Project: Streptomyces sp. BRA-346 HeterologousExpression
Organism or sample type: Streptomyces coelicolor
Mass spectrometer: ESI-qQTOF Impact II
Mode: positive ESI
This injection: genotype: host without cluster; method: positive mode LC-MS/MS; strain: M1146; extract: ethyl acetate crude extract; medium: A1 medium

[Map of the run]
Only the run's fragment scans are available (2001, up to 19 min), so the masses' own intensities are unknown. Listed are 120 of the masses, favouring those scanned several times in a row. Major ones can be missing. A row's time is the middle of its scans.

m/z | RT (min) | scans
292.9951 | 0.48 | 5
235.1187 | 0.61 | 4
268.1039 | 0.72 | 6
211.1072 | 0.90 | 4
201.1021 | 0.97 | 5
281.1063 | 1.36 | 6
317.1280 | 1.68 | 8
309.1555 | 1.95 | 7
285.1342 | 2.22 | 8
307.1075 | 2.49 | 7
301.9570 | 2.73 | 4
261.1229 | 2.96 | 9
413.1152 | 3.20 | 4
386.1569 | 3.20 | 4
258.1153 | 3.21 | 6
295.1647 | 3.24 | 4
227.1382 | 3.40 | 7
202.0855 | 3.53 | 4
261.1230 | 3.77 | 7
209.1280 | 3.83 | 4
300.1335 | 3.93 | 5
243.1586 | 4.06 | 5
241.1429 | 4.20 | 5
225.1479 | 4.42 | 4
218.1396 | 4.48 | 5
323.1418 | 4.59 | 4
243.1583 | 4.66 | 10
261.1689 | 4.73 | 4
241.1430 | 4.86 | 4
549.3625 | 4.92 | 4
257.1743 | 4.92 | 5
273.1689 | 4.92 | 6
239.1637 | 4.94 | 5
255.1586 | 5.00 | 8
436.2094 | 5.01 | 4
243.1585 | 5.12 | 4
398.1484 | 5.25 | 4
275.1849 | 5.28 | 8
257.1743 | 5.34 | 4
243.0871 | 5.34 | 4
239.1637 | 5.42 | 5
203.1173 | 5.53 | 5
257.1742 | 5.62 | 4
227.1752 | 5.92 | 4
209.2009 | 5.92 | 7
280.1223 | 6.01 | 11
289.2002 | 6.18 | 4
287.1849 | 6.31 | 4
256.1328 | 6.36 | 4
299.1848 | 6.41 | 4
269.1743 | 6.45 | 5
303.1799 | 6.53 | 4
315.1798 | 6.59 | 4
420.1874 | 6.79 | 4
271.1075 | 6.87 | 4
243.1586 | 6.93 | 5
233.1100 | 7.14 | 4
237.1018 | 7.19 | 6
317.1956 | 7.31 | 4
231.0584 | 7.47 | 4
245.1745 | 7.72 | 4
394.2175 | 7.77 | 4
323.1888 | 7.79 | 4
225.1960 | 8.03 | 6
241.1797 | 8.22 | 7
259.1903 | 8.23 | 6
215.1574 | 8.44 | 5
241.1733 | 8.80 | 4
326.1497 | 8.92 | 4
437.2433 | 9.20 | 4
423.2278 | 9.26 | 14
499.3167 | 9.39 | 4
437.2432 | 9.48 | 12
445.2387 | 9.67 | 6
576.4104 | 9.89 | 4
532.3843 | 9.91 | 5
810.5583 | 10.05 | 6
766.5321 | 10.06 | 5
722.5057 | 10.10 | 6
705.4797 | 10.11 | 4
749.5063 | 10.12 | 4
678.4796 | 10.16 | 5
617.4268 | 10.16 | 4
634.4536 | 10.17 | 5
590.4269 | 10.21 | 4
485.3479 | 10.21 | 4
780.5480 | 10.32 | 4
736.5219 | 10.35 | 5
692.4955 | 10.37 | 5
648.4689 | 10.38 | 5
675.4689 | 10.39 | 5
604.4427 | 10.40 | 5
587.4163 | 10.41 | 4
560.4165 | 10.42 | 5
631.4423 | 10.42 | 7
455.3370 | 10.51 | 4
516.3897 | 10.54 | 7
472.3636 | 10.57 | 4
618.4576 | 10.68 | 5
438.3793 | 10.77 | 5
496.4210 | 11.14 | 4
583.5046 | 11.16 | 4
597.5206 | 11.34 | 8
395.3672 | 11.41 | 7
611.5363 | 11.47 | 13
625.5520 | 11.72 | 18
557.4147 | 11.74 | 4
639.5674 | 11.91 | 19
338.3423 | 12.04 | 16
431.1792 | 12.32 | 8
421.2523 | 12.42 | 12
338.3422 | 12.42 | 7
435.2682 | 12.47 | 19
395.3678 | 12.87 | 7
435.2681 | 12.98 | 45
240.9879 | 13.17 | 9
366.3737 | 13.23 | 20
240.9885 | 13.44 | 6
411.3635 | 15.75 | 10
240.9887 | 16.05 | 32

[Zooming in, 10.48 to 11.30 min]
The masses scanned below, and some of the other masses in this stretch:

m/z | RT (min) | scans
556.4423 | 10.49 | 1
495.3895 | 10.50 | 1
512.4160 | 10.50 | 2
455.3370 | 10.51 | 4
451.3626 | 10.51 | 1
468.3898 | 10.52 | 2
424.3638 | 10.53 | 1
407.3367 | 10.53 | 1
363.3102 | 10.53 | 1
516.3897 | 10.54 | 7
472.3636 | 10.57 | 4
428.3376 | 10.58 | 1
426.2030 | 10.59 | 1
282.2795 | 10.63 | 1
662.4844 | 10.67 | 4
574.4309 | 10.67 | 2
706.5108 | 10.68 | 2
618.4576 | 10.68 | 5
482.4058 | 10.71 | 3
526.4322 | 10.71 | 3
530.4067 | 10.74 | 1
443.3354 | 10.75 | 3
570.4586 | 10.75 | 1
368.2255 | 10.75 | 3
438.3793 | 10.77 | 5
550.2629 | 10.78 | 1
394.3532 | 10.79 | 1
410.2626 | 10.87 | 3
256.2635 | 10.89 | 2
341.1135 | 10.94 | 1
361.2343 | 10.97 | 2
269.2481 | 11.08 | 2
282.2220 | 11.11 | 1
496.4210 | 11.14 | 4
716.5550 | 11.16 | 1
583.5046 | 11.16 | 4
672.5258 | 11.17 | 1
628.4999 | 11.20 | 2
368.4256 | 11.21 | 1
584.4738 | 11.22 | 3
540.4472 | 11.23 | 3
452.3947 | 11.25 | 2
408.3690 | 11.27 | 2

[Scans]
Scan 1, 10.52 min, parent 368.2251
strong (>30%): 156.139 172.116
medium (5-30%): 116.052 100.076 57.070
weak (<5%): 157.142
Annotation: C20H34NO3S+ fits the precursor's mass; [M+H]+ of C20H33NO3S. Structure not assigned.
Fragment ions: 172.116 C9H18NS+; 156.139 C9H18NO+; 116.052 C5H10NS+; 100.076 C5H10NO+; 57.070 C4H9+

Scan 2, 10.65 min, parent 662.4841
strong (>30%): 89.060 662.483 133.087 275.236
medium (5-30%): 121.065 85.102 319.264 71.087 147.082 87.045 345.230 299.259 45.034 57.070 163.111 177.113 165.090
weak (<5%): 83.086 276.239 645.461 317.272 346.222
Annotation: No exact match. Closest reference: Nonoxynol-9, CCCCCCCCCc1ccc(OCCOCCOCCOCCOCCOCCOCCOCCOCCO)cc1 ([M+NH4]+ 634.4525), shifted by +28.0313 (+C2H4). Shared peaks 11, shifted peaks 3. Formula C35H64O10, [M+NH4]+. Treat the relationship as a lead only.
Fragment ions: 662.483 precursor; 319.264 C21H35O2+; 275.236 C19H31O+; 165.090 C10H13O2+; 163.111 C11H15O+; 121.065 C8H9O+; 85.102 C6H13+; 57.070 C4H9+

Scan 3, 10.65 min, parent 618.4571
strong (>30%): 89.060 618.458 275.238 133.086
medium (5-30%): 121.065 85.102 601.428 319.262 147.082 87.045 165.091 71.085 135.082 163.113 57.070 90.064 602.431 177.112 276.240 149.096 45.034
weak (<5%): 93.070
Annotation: Ion C33H64NO9+, likely [M+NH4]+ of C33H60O9; structure open. Likely class: Phenol ethers.
Candidates for C33H60O9 [M+NH4]+, with the chance of each: CCCCCCCCCCCc1ccc(OCCOCCOCCOCCOCCOCCOCCOCCO)cc1 (in silico): 19%; other: 81%
Fragment ions: 618.458 precursor; 275.238 C19H31O+; 165.091 C10H13O2+; 149.096 C10H13O+; 121.065 C8H9O+; 93.070 C7H9+; 85.102 C6H13+; 71.085 C5H11+; 57.070 C4H9+; 45.034 C2H5O+

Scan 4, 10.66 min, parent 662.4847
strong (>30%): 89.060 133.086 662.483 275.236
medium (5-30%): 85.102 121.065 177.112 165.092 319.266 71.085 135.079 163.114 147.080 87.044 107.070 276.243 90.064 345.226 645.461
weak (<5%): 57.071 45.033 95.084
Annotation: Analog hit: Nonoxynol-9 | CCCCCCCCCc1ccc(OCCOCCOCCOCCOCCOCCOCCOCCOCCO)cc1 | [M+NH4]+ | delta +28.0313 | +C2H4. 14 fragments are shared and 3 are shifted. Likely C35H64O10, observed as [M+NH4]+. Treat the relationship as a lead only.
Fragment ions: 662.483 precursor; 275.236 C19H31O+; 165.092 C10H13O2+; 147.080 C10H11O+; 121.065 C8H9O+; 107.070 C4H11O3+; 87.044 C4H7O2+; 85.102 C6H13+; 71.085 C5H11+

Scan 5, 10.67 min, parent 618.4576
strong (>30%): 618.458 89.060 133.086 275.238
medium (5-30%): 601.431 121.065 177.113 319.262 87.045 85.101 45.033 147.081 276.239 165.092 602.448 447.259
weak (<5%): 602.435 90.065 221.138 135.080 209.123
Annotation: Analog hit: Nonoxynol-9 | CCCCCCCCCc1ccc(OCCOCCOCCOCCOCCOCCOCCOCCOCCO)cc1 | [M+NH4]+ | delta -15.9949 | -O. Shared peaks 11, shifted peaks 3. Likely C33H60O9, observed as [M+NH4]+. Treat the relationship as a lead only.
Fragment ions: 618.458 precursor; 601.431 C33H61O9+ (loss of NH3); 319.262 C21H35O2+; 275.238 C19H31O+; 147.081 C10H11O+; 135.080 C9H11O+; 121.065 C8H9O+; 85.101 C6H13+

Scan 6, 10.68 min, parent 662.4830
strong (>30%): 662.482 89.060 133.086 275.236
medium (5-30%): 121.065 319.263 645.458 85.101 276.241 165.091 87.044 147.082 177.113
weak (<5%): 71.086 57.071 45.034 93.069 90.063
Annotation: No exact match. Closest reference: Nonoxynol-9, CCCCCCCCCc1ccc(OCCOCCOCCOCCOCCOCCOCCOCCOCCO)cc1 ([M+NH4]+ 634.4525), shifted by +28.0313 (+C2H4). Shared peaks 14, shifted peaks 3. That gives C35H64O10 ([M+NH4]+). The formula is firmer than the structure.
Fragment ions: 662.482 precursor; 645.458 C35H65O10+ (loss of NH3); 319.263 C21H35O2+; 275.236 C19H31O+; 165.091 C10H13O2+; 121.065 C8H9O+; 93.069 C7H9+; 87.044 C4H7O2+; 85.101 C6H13+; 71.086 C5H11+; 57.071 C4H9+

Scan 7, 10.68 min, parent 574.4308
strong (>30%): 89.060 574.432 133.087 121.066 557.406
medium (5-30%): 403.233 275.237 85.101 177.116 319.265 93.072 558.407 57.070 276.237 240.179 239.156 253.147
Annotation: Ion C31H60NO8+, likely [M+NH4]+ of C31H56O8; structure open.
Candidates for C31H56O8 [M+NH4]+, with the chance of each: CCCCCCCCCCCc1ccc(OCCOCCOCCOCCOCCOCCOCCO)cc1 (in silico): 15%; other: 85%
Fragment ions: 574.432 precursor; 557.406 C31H57O8+ (loss of NH3); 403.233 C20H35O8+; 275.237 C19H31O+; 85.101 C6H13+; 57.070 C4H9+

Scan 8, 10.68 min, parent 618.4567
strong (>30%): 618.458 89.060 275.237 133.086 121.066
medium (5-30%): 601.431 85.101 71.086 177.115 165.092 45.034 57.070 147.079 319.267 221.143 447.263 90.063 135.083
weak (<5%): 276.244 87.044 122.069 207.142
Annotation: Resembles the [M+NH4]+ spectrum of Nonoxynol-9 (CCCCCCCCCc1ccc(OCCOCCOCCOCCOCCOCCOCCOCCOCCO)cc1, m/z 634.4525); the precursor differs by -O. 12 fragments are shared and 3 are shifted. So [M+NH4]+ of C33H60O9. Reads as one oxygen fewer (a deoxy form). The scaffold is a hypothesis.
Fragment ions: 618.458 precursor; 601.431 C33H61O9+ (loss of NH3); 275.237 C19H31O+; 177.115 C11H15NO+•; 165.092 C10H13O2+; 147.079 C10H11O+; 121.066 C8H9O+; 87.044 C4H7O2+; 85.101 C6H13+; 71.086 C5H11+; 57.070 C4H9+

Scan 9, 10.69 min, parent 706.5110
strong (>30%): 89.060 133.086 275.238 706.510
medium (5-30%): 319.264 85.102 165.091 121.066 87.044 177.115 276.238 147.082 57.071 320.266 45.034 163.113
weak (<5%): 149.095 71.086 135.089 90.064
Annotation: Ion C37H72NO11+, likely [M+NH4]+ of C37H68O11; structure open.
Candidates for C37H68O11 [M+NH4]+, with the chance of each: CCCCCCCCCCCc1ccc(OCCOCCOCCOCCOCCOCCOCCOCCOCCOCCO)cc1 (in silico): 15%; other: 85%
Fragment ions: 706.510 precursor; 319.264 C21H35O2+; 275.238 C19H31O+; 165.091 C10H13O2+; 121.066 C8H9O+; 87.044 C4H7O2+; 85.102 C6H13+; 45.034 C2H5O+

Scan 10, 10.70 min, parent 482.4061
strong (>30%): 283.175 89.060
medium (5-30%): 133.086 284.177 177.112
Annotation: Ion C25H56NO7+, likely [M+NH4]+ of C25H52O7; structure open. Likely class: Organooxygen compounds.
Candidates for C25H52O7 [M+NH4]+, with the chance of each: CCCCCCCCCCCCCOCCOCCOCCOCCOCCOCCO: 28%; CCCCCCCCCCCC(C)OCCOCCOCCOCCOCCOCCO (in silico): 6%; other: 66%
Fragment ions: 283.175 C12H27O7+

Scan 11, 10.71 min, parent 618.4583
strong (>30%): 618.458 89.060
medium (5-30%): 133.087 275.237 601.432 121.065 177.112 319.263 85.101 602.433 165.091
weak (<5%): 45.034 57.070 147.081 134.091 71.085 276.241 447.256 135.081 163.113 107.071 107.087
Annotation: Ion C33H64NO9+, likely [M+NH4]+ of C33H60O9; structure open. Likely class: Phenol ethers.
Candidates for C33H60O9 [M+NH4]+, with the chance of each: CCCCCCCCCCCc1ccc(OCCOCCOCCOCCOCCOCCOCCOCCO)cc1 (in silico): 19%; other: 81%
Fragment ions: 618.458 precursor; 601.432 C33H61O9+ (loss of NH3); 319.263 C21H35O2+; 275.237 C19H31O+; 165.091 C10H13O2+; 147.081 C10H11O+; 135.081 C9H11O+; 121.065 C8H9O+; 85.101 C6H13+; 71.085 C5H11+; 57.070 C4H9+; 45.034 C2H5O+

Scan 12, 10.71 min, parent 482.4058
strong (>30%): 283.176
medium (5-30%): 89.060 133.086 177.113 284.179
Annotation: Ion C25H56NO7+, likely [M+NH4]+ of C25H52O7; structure open.
Candidates for C25H52O7 [M+NH4]+, with the chance of each: CCCCCCCCCCCCCOCCOCCOCCOCCOCCOCCO: 24%; CCCCCCCCCCCC(C)OCCOCCOCCOCCOCCOCCO (in silico): 8%; other: 68%
Fragment ions: 283.176 C12H27O7+

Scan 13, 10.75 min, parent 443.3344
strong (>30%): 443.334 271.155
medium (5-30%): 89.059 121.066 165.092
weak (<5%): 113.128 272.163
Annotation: Composition C23H48NaO6+; not identified further. This ion alone may not settle the call.

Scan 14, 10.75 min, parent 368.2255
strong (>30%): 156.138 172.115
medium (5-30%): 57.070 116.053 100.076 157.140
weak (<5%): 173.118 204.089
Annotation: Tentative formulas, best first: C20H34NO3S+ 0.89. The first would be C20H33NO3S as [M+H]+. Under C20H34NO3S+: fragments: 172.115 C9H18NS+, 156.138 C9H18NO+, 116.053 C5H10NS+, 100.076 C5H10NO+, 57.070 C4H9+. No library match.

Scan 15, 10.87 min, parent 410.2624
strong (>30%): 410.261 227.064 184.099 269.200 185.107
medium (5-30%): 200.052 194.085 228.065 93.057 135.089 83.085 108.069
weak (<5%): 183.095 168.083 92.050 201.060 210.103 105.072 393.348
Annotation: Ion formula probably C25H36N3S+.
Fragment ions: 410.261 precursor; 269.200 C18H25N2+; 227.064 C13H11N2S+; 200.052 C12H10NS+; 185.107 C12H13N2+; 184.099 C12H12N2+•; 183.095 C9H15N2S+; 92.050 C6H6N+; 83.085 C6H11+

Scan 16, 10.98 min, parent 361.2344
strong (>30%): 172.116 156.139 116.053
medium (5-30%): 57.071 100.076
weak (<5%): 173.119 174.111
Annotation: Ion formula probably C18H37N2OS2+.
Candidates for C18H36N2OS2 [M+H]+, with the chance of each: CCCCN(CCCC)C(=S)OC(=S)N(CCCC)CCCC (in silico): 14%; other: 86%
Fragment ions: 172.116 C9H18NS+; 156.139 C9H18NO+; 116.053 C5H10NS+; 100.076 C5H10NO+; 57.071 C4H9+

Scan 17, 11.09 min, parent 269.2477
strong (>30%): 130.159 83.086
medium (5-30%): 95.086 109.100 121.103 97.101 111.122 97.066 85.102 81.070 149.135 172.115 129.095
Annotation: Composition C17H33O2+; not identified further. Some main peaks are unassigned, so the spectrum may be mixed.

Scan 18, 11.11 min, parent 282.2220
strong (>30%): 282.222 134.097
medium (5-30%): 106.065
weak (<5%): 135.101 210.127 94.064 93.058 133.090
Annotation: [M+H]+ of C20H27N; best candidate, uncertain: N-phenyl-4-(2,4,4-trimethylpentan-2-yl)aniline, CC(C)(C)CC(C)(C)c1ccc(Nc2ccccc2)cc1. Likely class: Benzene and substituted derivatives.
Candidates for C20H27N [M+H]+, with the chance of each: N-phenyl-4-(2,4,4-trimethylpentan-2-yl)aniline, CC(C)(C)CC(C)(C)c1ccc(Nc2ccccc2)cc1: 57%; DBDPA, CC(C)(C)c1ccc(Nc2ccc(C(C)(C)C)cc2)cc1: 10%; 4-(2-methylheptan-2-yl)-N-phenylaniline, CCCCCC(C)(C)c1ccc(Nc2ccccc2)cc1: 6%; other: 27%
Fragment ions: 282.222 precursor; 210.127 C15H16N+ (loss of C5H12); 134.097 C9H12N+; 106.065 C7H8N+; 94.064 C6H8N+

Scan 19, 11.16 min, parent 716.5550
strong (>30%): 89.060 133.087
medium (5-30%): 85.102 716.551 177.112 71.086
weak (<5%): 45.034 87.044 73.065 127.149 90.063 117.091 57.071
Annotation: Tentatively CCCCCCCCCCCCCCOCCOCCOCCOCCOCCOCCOCCOCCOCCOCCOCCO or a related isomer (C36H74O12, [M+NH4]+). Likely class: Organooxygen compounds.
Fragment ions: 716.551 precursor; 177.112 C8H17O4+; 133.087 C6H13O3+; 127.149 C9H19+; 89.060 C4H9O2+; 87.044 C4H7O2+; 85.102 C6H13+; 73.065 C4H9O+; 71.086 C5H11+; 45.034 C2H5O+

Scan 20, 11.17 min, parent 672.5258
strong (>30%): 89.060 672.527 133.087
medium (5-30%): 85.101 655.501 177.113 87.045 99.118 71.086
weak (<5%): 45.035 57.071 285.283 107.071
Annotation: Tentatively CCCCCCCCCCCCCCOCCOCCOCCOCCOCCOCCOCCOCCOCCOCCO or a related isomer (C34H70O11, [M+NH4]+). Likely class: Organooxygen compounds.
Fragment ions: 672.527 precursor; 655.501 C34H71O11+ (loss of NH3); 133.087 C6H13O3+; 99.118 C7H15+; 89.060 C4H9O2+; 85.101 C6H13+; 71.086 C5H11+

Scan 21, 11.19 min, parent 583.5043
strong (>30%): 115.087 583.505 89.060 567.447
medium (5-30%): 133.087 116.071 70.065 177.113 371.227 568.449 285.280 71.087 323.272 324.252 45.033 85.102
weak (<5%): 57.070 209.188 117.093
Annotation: Ion C34H67N2O5+, likely [M+H]+ of C34H66N2O5; structure open. Likely class: Carboxylic acids and derivatives.
Candidates for C34H66N2O5 [M+H]+, with the chance of each: CCCCCCCCCCCCCCC(=O)OC(CCCCCC)CCCCCCC(=O)NC(CCCN)C(=O)O: 9%; CCCCCCCCCCCC(CC(=O)NC(CCCN)C(=O)O)OC(=O)CCCCCCCCCCCC(C)C (in silico): 3%; other: 88%
Fragment ions: 583.505 precursor; 285.280 C18H37O2+; 116.071 C5H10NO2+; 115.087 C5H11N2O+; 85.102 C6H13+; 70.065 C4H8N+; 57.070 C4H9+; 45.033 C2H5O+

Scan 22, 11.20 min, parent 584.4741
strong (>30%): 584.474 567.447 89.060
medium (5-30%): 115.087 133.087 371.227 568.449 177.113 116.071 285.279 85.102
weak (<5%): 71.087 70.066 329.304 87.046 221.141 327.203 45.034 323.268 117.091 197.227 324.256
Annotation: Tentatively CCCCCCCCCCCCCCOCCOCCOCCOCCOCCOCCOCCOCCO or a related isomer (C30H62O9, [M+NH4]+). Likely class: Organooxygen compounds.
Fragment ions: 584.474 precursor; 567.447 C30H63O9+ (loss of NH3); 371.227 C16H35O9+; 285.279 C18H37O2+; 177.113 C8H17O4+; 89.060 C4H9O2+; 85.102 C6H13+; 45.034 C2H5O+

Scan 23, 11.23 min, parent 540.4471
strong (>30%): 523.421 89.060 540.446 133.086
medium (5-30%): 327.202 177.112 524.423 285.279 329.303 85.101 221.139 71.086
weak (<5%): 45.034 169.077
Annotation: Ion C28H62NO8+, likely [M+NH4]+ of C28H58O8; structure open. Likely class: Organooxygen compounds.
Candidates for C28H58O8 [M+NH4]+, with the chance of each: CCCCCCCCCCCCCCOCCOCCOCCOCCOCCOCCOCCO: 52%; other: 48%
Fragment ions: 540.446 precursor; 523.421 C28H59O8+ (loss of NH3); 327.202 C14H31O8+; 285.279 C18H37O2+; 85.101 C6H13+; 71.086 C5H11+; 45.034 C2H5O+

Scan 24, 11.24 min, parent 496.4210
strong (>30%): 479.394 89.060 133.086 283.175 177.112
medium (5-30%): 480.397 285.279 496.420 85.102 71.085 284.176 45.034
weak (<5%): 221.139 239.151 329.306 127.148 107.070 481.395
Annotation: Tentatively 3,6,9,12,15,18-Hexaoxadotriacontan-1-ol, CCCCCCCCCCCCCCOCCOCCOCCOCCOCCOCCO or a related isomer (C26H54O7, [M+NH4]+). Likely class: Organooxygen compounds.
Fragment ions: 496.420 precursor; 479.394 C26H55O7+ (loss of NH3); 283.175 C12H27O7+; 71.085 C5H11+; 45.034 C2H5O+

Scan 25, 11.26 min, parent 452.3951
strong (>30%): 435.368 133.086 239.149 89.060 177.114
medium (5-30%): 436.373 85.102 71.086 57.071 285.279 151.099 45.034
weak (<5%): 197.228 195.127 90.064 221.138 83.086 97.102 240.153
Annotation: Tentatively CCCCCCCCCCCCCCOCCOCCOCCOCCOCCO or a related isomer (C24H50O6, [M+NH4]+). Likely class: Organooxygen compounds.
Fragment ions: 435.368 C24H51O6+ (loss of NH3); 239.149 C10H23O6+; 71.086 C5H11+; 45.034 C2H5O+

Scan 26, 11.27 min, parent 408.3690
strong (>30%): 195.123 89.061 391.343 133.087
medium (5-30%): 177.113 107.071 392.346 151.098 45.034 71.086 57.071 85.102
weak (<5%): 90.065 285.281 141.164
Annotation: Tentatively 2-[2-[2-(2-tetradecoxyethoxy)ethoxy]ethoxy]ethanol, CCCCCCCCCCCCCCOCCOCCOCCOCCO or a related isomer (C22H46O5, [M+NH4]+). Likely class: Organooxygen compounds.
Fragment ions: 391.343 C22H47O5+ (loss of NH3); 195.123 C8H19O5+; 107.071 C4H11O3+; 85.102 C6H13+; 71.086 C5H11+; 45.034 C2H5O+

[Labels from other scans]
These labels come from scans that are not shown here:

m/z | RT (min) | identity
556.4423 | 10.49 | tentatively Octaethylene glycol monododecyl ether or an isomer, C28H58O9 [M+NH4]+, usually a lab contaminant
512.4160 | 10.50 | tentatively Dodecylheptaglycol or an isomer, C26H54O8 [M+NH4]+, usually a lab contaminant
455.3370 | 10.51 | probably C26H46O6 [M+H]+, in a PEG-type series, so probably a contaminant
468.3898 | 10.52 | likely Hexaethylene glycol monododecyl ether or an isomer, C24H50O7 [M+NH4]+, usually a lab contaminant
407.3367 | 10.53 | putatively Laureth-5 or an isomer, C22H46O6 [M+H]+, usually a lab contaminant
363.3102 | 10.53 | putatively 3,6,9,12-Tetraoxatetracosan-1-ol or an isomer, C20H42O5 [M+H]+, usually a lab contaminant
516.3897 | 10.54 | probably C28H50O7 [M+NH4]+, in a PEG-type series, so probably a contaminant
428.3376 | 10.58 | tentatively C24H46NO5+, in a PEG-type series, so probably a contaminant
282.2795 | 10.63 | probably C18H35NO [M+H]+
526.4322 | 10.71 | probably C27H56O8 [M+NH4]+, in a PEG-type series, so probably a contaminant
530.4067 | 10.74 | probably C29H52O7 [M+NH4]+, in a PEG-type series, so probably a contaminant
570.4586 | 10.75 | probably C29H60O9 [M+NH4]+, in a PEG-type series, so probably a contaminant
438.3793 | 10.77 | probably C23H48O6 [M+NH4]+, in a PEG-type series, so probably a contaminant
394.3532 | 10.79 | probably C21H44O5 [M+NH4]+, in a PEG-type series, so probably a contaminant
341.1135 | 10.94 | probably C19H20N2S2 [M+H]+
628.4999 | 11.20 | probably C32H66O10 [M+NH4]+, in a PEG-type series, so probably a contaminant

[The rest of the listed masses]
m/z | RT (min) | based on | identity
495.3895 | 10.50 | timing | probably [M+H]+ of the molecule that gives 512.4160 (tentatively Dodecylheptaglycol or an isomer), usually a lab contaminant
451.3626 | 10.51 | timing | probably [M+H]+ of the molecule that gives 468.3898 (likely Hexaethylene glycol monododecyl ether or an isomer), usually a lab contaminant
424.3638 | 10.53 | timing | probably [M+NH4]+ of the molecule that gives 407.3367 (putatively Laureth-5 or an isomer), usually a lab contaminant
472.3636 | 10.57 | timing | probably [M+NH4]+ of the molecule that gives 455.3370 (C26H46O6), in a PEG-type series, so probably a contaminant
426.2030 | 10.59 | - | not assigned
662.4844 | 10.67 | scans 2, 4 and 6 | probably C35H64O10 [M+NH4]+, in a PEG-type series, so probably a contaminant
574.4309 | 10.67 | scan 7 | probably C31H56O8 [M+NH4]+, in a PEG-type series, so probably a contaminant
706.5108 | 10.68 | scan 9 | probably C37H68O11 [M+NH4]+, in a PEG-type series, so probably a contaminant
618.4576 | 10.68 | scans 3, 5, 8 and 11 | probably C33H60O9 [M+NH4]+, in a PEG-type series, so probably a contaminant
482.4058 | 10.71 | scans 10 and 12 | probably C25H52O7 [M+NH4]+, in a PEG-type series, so probably a contaminant
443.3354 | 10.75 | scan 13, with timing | probably [M+Na]+ of the molecule that gives 438.3793 (C23H48O6), in a PEG-type series, so probably a contaminant
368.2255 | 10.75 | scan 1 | probably C20H33NO3S [M+H]+
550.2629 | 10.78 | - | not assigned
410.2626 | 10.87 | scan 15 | tentatively C25H36N3S+
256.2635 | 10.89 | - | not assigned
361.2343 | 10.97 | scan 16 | tentatively C18H37N2OS2+
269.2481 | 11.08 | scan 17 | probably C17H33O2+ (the spectrum may be mixed)
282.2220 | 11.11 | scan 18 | tentatively N-phenyl-4-(2,4,4-trimethylpentan-2-yl)aniline, C20H27N [M+H]+, usually a lab contaminant
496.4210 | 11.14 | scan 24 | tentatively 3,6,9,12,15,18-Hexaoxadotriacontan-1-ol or an isomer, C26H54O7 [M+NH4]+, usually a lab contaminant
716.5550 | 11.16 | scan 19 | tentatively CCCCCCCCCCCCCCOCCOCCOCCOCCOCCOCCOCCOCCOCCOCCOCCO or an isomer, C36H74O12 [M+NH4]+, usually a lab contaminant
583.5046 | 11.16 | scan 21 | probably C34H66N2O5 [M+H]+
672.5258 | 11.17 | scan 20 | tentatively CCCCCCCCCCCCCCOCCOCCOCCOCCOCCOCCOCCOCCOCCOCCO or an isomer, C34H70O11 [M+NH4]+, usually a lab contaminant
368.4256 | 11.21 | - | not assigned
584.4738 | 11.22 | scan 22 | tentatively CCCCCCCCCCCCCCOCCOCCOCCOCCOCCOCCOCCOCCO or an isomer, C30H62O9 [M+NH4]+, usually a lab contaminant
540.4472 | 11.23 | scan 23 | probably C28H58O8 [M+NH4]+, in a PEG-type series, so probably a contaminant
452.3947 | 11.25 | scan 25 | tentatively CCCCCCCCCCCCCCOCCOCCOCCOCCOCCO or an isomer, C24H50O6 [M+NH4]+, usually a lab contaminant
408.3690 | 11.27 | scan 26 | tentatively 2-[2-[2-(2-tetradecoxyethoxy)ethoxy]ethoxy]ethanol or an isomer, C22H46O5 [M+NH4]+, usually a lab contaminant

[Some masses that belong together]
- At 10.50 min, 2 masses probably come from one molecule, tentatively Dodecylheptaglycol or an isomer (C26H54O8), usually a lab contaminant: 512.4160 [M+NH4]+ and 495.3895 [M+H]+.
- At 10.51 min, 2 masses probably come from one molecule, C26H46O6, in a PEG-type series, so probably a contaminant: 455.3370 [M+H]+ and 472.3636 [M+NH4]+.
- At 10.52 min, 2 masses probably come from one molecule, likely Hexaethylene glycol monododecyl ether or an isomer (C24H50O7), usually a lab contaminant: 468.3898 [M+NH4]+ and 451.3626 [M+H]+.
- At 10.53 min, 2 masses probably come from one molecule, putatively Laureth-5 or an isomer (C22H46O6), usually a lab contaminant: 407.3367 [M+H]+ and 424.3638 [M+NH4]+.
- At 10.77 min, 2 masses probably come from one molecule, C23H48O6, in a PEG-type series, so probably a contaminant: 438.3793 [M+NH4]+ and 443.3354 [M+Na]+.